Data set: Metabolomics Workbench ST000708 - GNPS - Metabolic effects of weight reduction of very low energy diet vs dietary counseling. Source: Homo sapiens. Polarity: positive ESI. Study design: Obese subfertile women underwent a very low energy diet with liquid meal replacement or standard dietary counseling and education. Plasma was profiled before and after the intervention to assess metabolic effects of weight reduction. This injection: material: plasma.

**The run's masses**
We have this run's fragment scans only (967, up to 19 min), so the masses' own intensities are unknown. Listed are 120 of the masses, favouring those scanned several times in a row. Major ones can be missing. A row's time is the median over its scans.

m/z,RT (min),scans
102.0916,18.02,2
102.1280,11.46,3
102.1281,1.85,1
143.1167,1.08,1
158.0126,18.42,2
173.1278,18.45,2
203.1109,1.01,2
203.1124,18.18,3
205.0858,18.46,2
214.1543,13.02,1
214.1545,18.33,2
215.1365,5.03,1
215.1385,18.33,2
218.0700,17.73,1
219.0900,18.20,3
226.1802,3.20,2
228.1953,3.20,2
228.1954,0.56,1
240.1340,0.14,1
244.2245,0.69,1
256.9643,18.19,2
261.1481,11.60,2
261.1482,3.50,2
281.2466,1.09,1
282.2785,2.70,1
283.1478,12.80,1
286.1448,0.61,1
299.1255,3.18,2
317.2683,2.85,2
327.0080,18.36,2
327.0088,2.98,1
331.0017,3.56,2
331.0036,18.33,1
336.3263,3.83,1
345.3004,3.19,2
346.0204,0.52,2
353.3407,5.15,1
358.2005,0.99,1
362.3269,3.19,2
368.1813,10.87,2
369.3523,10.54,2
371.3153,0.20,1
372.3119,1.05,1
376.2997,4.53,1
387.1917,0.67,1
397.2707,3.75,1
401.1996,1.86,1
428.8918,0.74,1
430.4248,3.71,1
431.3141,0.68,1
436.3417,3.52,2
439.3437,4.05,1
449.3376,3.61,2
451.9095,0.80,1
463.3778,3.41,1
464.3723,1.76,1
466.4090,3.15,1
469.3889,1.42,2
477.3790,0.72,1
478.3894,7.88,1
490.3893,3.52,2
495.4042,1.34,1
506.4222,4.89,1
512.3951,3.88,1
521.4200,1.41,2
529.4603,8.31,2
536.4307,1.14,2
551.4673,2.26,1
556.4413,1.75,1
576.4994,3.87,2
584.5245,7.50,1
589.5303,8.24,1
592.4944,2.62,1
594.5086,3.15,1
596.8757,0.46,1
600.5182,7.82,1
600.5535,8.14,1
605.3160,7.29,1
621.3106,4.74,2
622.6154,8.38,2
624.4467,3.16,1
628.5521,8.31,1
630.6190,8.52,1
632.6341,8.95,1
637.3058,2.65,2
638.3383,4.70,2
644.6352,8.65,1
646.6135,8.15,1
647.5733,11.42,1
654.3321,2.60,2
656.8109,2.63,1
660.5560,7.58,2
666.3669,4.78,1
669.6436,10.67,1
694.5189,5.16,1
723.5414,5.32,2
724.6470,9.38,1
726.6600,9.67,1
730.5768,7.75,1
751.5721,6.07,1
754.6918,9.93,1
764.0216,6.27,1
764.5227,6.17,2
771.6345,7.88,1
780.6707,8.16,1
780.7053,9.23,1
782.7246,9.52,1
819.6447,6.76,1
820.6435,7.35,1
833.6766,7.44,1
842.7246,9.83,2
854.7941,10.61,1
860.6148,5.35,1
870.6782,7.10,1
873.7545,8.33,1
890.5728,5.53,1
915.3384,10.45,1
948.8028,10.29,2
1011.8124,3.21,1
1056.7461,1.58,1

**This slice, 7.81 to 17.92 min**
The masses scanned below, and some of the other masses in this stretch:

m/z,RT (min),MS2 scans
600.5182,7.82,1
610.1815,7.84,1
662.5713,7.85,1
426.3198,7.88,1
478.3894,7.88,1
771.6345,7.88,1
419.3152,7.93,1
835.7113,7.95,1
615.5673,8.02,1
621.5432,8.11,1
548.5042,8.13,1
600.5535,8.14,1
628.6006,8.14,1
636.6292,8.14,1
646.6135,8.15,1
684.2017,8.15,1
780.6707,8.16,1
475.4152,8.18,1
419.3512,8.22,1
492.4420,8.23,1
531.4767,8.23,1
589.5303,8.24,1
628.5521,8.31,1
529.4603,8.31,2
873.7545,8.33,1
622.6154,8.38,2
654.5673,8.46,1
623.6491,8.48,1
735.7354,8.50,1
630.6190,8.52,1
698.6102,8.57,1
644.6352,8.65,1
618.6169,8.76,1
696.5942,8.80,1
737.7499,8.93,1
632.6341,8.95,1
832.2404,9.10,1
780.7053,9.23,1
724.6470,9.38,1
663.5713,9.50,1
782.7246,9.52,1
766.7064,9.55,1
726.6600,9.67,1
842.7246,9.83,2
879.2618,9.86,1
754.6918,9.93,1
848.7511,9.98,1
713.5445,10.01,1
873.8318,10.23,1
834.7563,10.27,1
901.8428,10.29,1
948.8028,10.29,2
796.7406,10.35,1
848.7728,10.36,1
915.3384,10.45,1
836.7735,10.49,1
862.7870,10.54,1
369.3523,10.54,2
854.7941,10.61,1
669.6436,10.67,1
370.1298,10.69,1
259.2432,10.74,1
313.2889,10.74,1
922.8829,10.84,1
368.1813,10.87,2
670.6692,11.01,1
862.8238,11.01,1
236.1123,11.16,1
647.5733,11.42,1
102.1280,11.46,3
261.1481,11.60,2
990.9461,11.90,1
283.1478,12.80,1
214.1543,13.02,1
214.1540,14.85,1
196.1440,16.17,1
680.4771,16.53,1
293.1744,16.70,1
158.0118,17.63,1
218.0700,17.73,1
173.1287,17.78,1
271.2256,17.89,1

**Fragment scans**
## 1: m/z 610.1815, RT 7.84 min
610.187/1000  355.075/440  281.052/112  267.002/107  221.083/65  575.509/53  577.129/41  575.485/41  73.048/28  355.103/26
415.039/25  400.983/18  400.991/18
Likely siloxane background ion.

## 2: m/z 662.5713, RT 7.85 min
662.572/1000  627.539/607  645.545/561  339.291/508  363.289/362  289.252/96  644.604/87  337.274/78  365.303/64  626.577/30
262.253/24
Composition C41H76NO5+; not identified further. Likely class: Glycerolipids.
Peaks: 662.572 precursor; 645.545 C41H73O5+; 365.303 C23H41O3+; 363.289 C23H39O3+; 339.291 C24H37N+•; 337.274 C21H37O3+; 289.252 C20H33O+; 262.253 C18H32N+

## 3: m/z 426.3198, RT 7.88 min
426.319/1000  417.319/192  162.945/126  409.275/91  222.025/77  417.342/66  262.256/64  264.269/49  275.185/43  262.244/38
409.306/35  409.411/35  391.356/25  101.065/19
Tentative composition C24H44NO5+. A better scan would help confirm this.

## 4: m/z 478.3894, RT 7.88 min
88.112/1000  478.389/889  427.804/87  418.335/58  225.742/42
Tentative composition C29H52NO4+.
Peaks: 478.389 precursor; 88.112 C5H14N+

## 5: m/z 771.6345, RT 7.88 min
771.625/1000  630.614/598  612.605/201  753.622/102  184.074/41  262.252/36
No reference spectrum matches. No formula scored well. Losses from the precursor: H2O to 753.622, C2H8NO4P to 630.614.

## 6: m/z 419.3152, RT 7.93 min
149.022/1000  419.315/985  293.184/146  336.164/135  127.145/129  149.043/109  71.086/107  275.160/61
Tentative composition C26H43O4+. This ion alone may not settle the call.

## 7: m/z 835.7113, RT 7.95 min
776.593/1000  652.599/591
Tentative composition C47H98N2O7P+. What was isolated is the M+2 isotope of that ion.

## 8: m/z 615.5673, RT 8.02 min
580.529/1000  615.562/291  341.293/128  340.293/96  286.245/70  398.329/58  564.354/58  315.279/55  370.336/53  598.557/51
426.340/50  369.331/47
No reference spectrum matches. Ranked ion formulas (unconfirmed): C36H75N2O5+ 0.13. Losses from the precursor: H2O + NH3 to 580.529.

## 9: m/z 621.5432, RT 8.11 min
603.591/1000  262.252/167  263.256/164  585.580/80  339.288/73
Tentative composition C39H73O5+. Some main peaks are unassigned, so the spectrum may be mixed.

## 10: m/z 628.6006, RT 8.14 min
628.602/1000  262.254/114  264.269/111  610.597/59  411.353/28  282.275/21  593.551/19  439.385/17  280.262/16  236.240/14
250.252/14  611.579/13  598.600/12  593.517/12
Tentative composition C42H78NO2+. A better scan would help confirm this.
Peaks: 628.602 precursor; 280.262 C18H34NO+; 264.269 C18H34N+; 262.254 C18H32N+; 250.252 C17H32N+

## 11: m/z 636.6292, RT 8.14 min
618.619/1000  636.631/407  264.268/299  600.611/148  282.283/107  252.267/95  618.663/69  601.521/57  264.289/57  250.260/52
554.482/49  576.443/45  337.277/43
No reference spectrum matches. Ranked ion formulas (unconfirmed): C41H82NO3+ 0.91. If right, neutral C41H81NO3, [M+H]+. If C41H82NO3+: fragments: 618.619 C41H80NO2+, 264.268 C18H34N+, 252.267 C17H34N+. Losses from the precursor: H2O to 618.619.

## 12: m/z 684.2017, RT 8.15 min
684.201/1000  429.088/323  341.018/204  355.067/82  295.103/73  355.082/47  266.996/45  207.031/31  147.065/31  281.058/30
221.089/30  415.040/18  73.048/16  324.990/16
Likely siloxane background ion.

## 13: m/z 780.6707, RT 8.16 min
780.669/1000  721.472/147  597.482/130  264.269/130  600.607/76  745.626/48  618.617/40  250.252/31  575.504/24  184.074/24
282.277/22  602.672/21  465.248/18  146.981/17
Composition C47H90NO7+; not identified further. A better scan would help confirm this.

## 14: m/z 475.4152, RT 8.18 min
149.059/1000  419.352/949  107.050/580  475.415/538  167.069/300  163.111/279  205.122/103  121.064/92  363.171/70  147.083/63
[M+H]+ of C31H54O3; a weak lead is octadecyl 3-(3-tert-butyl-4-hydroxyphenyl)propanoate, CCCCCCCCCCCCCCCCCCOC(=O)CCc1ccc(O)c(C(C)(C)C)c1 or something close to it. Likely class: Fatty Acyls.
Peaks: 475.415 precursor; 419.352 C27H47O3+; 205.122 C13H17O2+; 163.111 C11H15O+; 149.059 C9H9O2+; 121.064 C8H9O+

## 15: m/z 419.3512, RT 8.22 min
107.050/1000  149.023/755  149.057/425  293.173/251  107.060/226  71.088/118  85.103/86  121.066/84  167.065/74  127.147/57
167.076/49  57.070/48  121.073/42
Tentative composition C27H47O3+. A better scan would help confirm this.

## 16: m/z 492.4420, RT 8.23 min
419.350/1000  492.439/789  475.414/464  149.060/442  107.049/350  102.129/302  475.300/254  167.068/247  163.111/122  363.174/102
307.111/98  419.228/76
Appears at about the same time as scan 14, and together they fit one molecule, C31H54O3, as [M+H]+ there and [M+NH4]+ here. [M+NH4]+ of C31H54O3; a weak lead is octadecyl 3-(3-tert-butyl-4-hydroxyphenyl)propanoate, CCCCCCCCCCCCCCCCCCOC(=O)CCc1ccc(O)c(C(C)(C)C)c1 or something close to it. Likely class: Fatty Acyls.
Peaks: 492.439 precursor; 475.414 C31H55O3+; 419.350 C27H47O3+; 163.111 C11H15O+; 149.060 C9H9O2+; 107.049 C7H7O+

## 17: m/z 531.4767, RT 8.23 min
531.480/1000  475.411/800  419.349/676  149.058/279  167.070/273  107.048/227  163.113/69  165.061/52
Composition C35H63O3+; not identified further. A better scan would help confirm this.

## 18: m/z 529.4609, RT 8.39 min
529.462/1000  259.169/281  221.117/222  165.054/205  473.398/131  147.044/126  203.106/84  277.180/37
[M+H]+ of C35H60O3; a weak lead is CCCCCCCCCCCCCCCCCCOC(=O)C=Cc1cc(C(C)(C)C)c(O)c(C(C)(C)C)c1 or something close to it.
Peaks: 529.462 precursor; 473.398 C31H53O3+; 277.180 C17H25O3+; 259.169 C17H23O2+; 221.117 C13H17O3+; 203.106 C13H15O2+; 165.054 C9H9O3+; 147.044 C9H7O2+

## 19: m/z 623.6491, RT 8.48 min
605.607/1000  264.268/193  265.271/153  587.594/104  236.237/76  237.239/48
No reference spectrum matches. Ranked ion formulas (unconfirmed): C40H83N2O2+ 0.10.

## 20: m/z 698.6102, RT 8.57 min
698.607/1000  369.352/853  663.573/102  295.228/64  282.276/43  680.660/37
Tentative composition C43H81NNaO4+. This ion alone may not settle the call.
Peaks: 698.607 precursor; 369.352 C27H45+

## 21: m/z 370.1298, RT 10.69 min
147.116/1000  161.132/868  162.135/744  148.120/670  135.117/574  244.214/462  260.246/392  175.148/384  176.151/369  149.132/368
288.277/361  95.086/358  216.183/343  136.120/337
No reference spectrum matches. No formula scored well. Small ions: 161.132 C12H17+, 149.132 C11H17+, 147.116 C11H15+, 135.117 C10H15+.

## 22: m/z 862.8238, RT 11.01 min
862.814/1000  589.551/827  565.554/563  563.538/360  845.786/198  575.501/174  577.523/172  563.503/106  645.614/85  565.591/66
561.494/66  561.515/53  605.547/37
Composition C55H108NO5+; not identified further.

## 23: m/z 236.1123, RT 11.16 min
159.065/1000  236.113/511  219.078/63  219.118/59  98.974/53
[M+NH4]+ of C9H14O6; probably triacetin, CC(=O)OCC(COC(C)=O)OC(C)=O or a near isomer.
Peaks: 236.113 precursor; 159.065 C7H11O4+
Chance of each structure for C9H14O6 [M+NH4]+: triacetin, CC(=O)OCC(COC(C)=O)OC(C)=O, p=0.39; not listed, p=0.61

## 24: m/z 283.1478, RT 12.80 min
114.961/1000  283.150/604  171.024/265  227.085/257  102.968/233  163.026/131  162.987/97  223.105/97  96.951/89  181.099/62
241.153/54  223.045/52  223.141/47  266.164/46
Tentative composition C12H28O3PS+. Likely class: Organic phosphoric acids and derivatives.
Peaks: 283.150 precursor; 227.085 C8H20O3PS+; 181.099 C7H18O3P+; 171.024 C4H12O3PS+; 114.961 H4O3PS+

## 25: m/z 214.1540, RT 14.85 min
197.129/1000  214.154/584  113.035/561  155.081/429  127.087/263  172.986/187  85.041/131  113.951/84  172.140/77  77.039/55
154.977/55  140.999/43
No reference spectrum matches. No formula scored well. Small ions: 155.081 C7H11N2O2+, 127.087 C6H11N2O+.

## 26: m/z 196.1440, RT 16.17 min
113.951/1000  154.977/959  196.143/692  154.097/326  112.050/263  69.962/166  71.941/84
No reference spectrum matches. No formula scored well. Losses from the precursor: C3H6 to 154.097. Small ions: 154.097 C7H12N3O+, 112.050 C4H6N3O+.

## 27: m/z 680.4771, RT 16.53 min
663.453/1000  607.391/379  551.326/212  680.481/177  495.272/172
Likely Tris(2,4-di-tert-butylphenyl)phosphate, CC(C)(C)c1ccc(OP(=O)(Oc2ccc(C(C)(C)C)cc2C(C)(C)C)Oc2ccc(C(C)(C)C)cc2C(C)(C)C)c(C(C)(C)C)c1 (C42H63O4P, [M+NH4]+).
Peaks: 680.481 precursor; 663.453 C42H64O4P+; 607.391 C38H56O4P+; 551.326 C34H48O4P+
Chance of each structure for C42H63O4P [M+NH4]+: Tris(2,4-di-tert-butylphenyl)phosphate, CC(C)(C)c1ccc(OP(=O)(Oc2ccc(C(C)(C)C)cc2C(C)(C)C)Oc2ccc(C(C)(C)C)cc2C(C)(C)C)c(C(C)(C)C)c1, p=0.73; tris(3,5-ditert-butylphenyl) phosphate, CC(C)(C)c1cc(OP(=O)(Oc2cc(C(C)(C)C)cc(C(C)(C)C)c2)Oc2cc(C(C)(C)C)cc(C(C)(C)C)c2)cc(C(C)(C)C)c1, p=0.04; not listed, p=0.23

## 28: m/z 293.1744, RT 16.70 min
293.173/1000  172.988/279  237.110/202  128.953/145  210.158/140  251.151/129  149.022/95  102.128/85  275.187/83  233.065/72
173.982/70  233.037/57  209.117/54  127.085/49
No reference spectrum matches. No formula scored well. Losses from the precursor: C4H8 to 237.110. Small ions: 102.128 C6H16N+.

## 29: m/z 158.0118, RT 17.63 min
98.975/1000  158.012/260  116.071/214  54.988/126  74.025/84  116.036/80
Reads as calcium adduct ion (CaC2H6N4O2+).

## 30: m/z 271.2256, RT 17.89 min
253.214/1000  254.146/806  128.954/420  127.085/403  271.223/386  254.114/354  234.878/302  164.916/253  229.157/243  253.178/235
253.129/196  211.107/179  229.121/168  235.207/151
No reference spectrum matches. No formula scored well. Losses from the precursor: H2O to 253.214.

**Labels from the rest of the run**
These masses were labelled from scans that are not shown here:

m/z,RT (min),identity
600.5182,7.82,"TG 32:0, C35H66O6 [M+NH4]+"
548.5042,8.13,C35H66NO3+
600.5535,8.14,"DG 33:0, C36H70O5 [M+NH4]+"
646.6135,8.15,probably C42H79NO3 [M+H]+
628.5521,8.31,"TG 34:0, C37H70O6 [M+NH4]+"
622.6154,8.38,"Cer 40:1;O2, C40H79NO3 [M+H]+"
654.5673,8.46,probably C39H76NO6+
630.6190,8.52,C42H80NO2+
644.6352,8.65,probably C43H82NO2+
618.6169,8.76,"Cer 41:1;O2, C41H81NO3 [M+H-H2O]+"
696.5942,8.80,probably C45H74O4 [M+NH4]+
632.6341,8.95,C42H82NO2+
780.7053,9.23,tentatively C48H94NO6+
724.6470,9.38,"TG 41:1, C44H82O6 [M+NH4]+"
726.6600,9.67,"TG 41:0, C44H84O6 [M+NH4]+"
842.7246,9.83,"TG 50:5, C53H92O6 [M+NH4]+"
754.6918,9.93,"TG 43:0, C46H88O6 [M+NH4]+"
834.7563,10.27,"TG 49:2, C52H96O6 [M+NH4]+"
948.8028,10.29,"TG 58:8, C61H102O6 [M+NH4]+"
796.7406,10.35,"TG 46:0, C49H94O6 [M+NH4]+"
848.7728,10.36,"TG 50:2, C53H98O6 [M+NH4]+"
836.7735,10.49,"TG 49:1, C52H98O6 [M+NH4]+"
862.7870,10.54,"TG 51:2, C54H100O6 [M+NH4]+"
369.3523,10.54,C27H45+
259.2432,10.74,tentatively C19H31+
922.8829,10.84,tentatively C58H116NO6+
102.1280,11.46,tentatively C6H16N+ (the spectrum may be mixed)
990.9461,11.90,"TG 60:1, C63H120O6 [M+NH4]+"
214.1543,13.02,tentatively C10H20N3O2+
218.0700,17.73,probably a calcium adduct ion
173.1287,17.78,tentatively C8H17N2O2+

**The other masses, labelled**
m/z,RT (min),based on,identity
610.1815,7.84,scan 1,probably a siloxane background ion
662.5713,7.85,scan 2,C41H76NO5+
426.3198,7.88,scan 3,tentatively C24H44NO5+
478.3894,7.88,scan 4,tentatively C29H52NO4+
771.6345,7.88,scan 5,no label
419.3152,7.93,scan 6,tentatively C26H43O4+
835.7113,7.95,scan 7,perhaps an isotope peak of C47H98N2O7P+
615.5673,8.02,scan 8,no label
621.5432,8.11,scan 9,tentatively C39H73O5+ (the spectrum may be mixed)
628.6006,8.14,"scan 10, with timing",probably [M+H-H2O]+ of the molecule that gives 646.6135 (C42H79NO3)
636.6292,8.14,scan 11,no label
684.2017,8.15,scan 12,probably a siloxane background ion
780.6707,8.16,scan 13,probably C47H90NO7+
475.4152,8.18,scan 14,"tentatively octadecyl 3-(3-tert-butyl-4-hydroxyphenyl)propanoate or an isomer, C31H54O3 [M+H]+, usually a lab contaminant"
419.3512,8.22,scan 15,tentatively C27H47O3+
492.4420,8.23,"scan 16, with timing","probably [M+NH4]+ of the molecule that gives 475.4152 (C31H54O3), usually a lab contaminant"
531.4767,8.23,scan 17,probably C35H63O3+
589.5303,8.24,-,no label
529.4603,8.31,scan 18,"tentatively CCCCCCCCCCCCCCCCCCOC(=O)C=Cc1cc(C(C)(C)C)c(O)c(C(C)(C)C)c1 or an isomer, C35H60O3 [M+H]+, usually a lab contaminant"
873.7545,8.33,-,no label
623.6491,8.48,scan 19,no label
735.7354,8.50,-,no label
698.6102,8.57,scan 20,tentatively C43H81NNaO4+
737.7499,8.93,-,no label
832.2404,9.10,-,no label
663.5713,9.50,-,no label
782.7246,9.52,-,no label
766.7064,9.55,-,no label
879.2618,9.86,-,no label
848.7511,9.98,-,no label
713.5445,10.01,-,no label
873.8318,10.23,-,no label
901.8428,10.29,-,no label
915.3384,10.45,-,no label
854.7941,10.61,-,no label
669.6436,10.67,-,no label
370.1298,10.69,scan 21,no label
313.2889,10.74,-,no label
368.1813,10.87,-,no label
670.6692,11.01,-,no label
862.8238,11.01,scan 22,probably C55H108NO5+
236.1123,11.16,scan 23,"likely triacetin or an isomer, C9H14O6 [M+NH4]+"
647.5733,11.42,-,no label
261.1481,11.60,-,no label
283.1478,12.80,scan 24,tentatively C12H28O3PS+
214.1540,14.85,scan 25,no label
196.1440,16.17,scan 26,no label
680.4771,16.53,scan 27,"likely Tris(2,4-di-tert-butylphenyl)phosphate, C42H63O4P [M+NH4]+, usually a lab contaminant"
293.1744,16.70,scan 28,no label
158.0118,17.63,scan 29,probably a calcium adduct ion
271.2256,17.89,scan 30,no label

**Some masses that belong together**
- At 8.15 min, 2 masses probably come from one molecule, C42H79NO3: 646.6135 [M+H]+ and 628.6006 [M+H-H2O]+.
- At 8.18 min, 2 masses probably come from one molecule, tentatively octadecyl 3-(3-tert-butyl-4-hydroxyphenyl)propanoate or an isomer (C31H54O3), usually a lab contaminant: 475.4152 [M+H]+ and 492.4420 [M+NH4]+.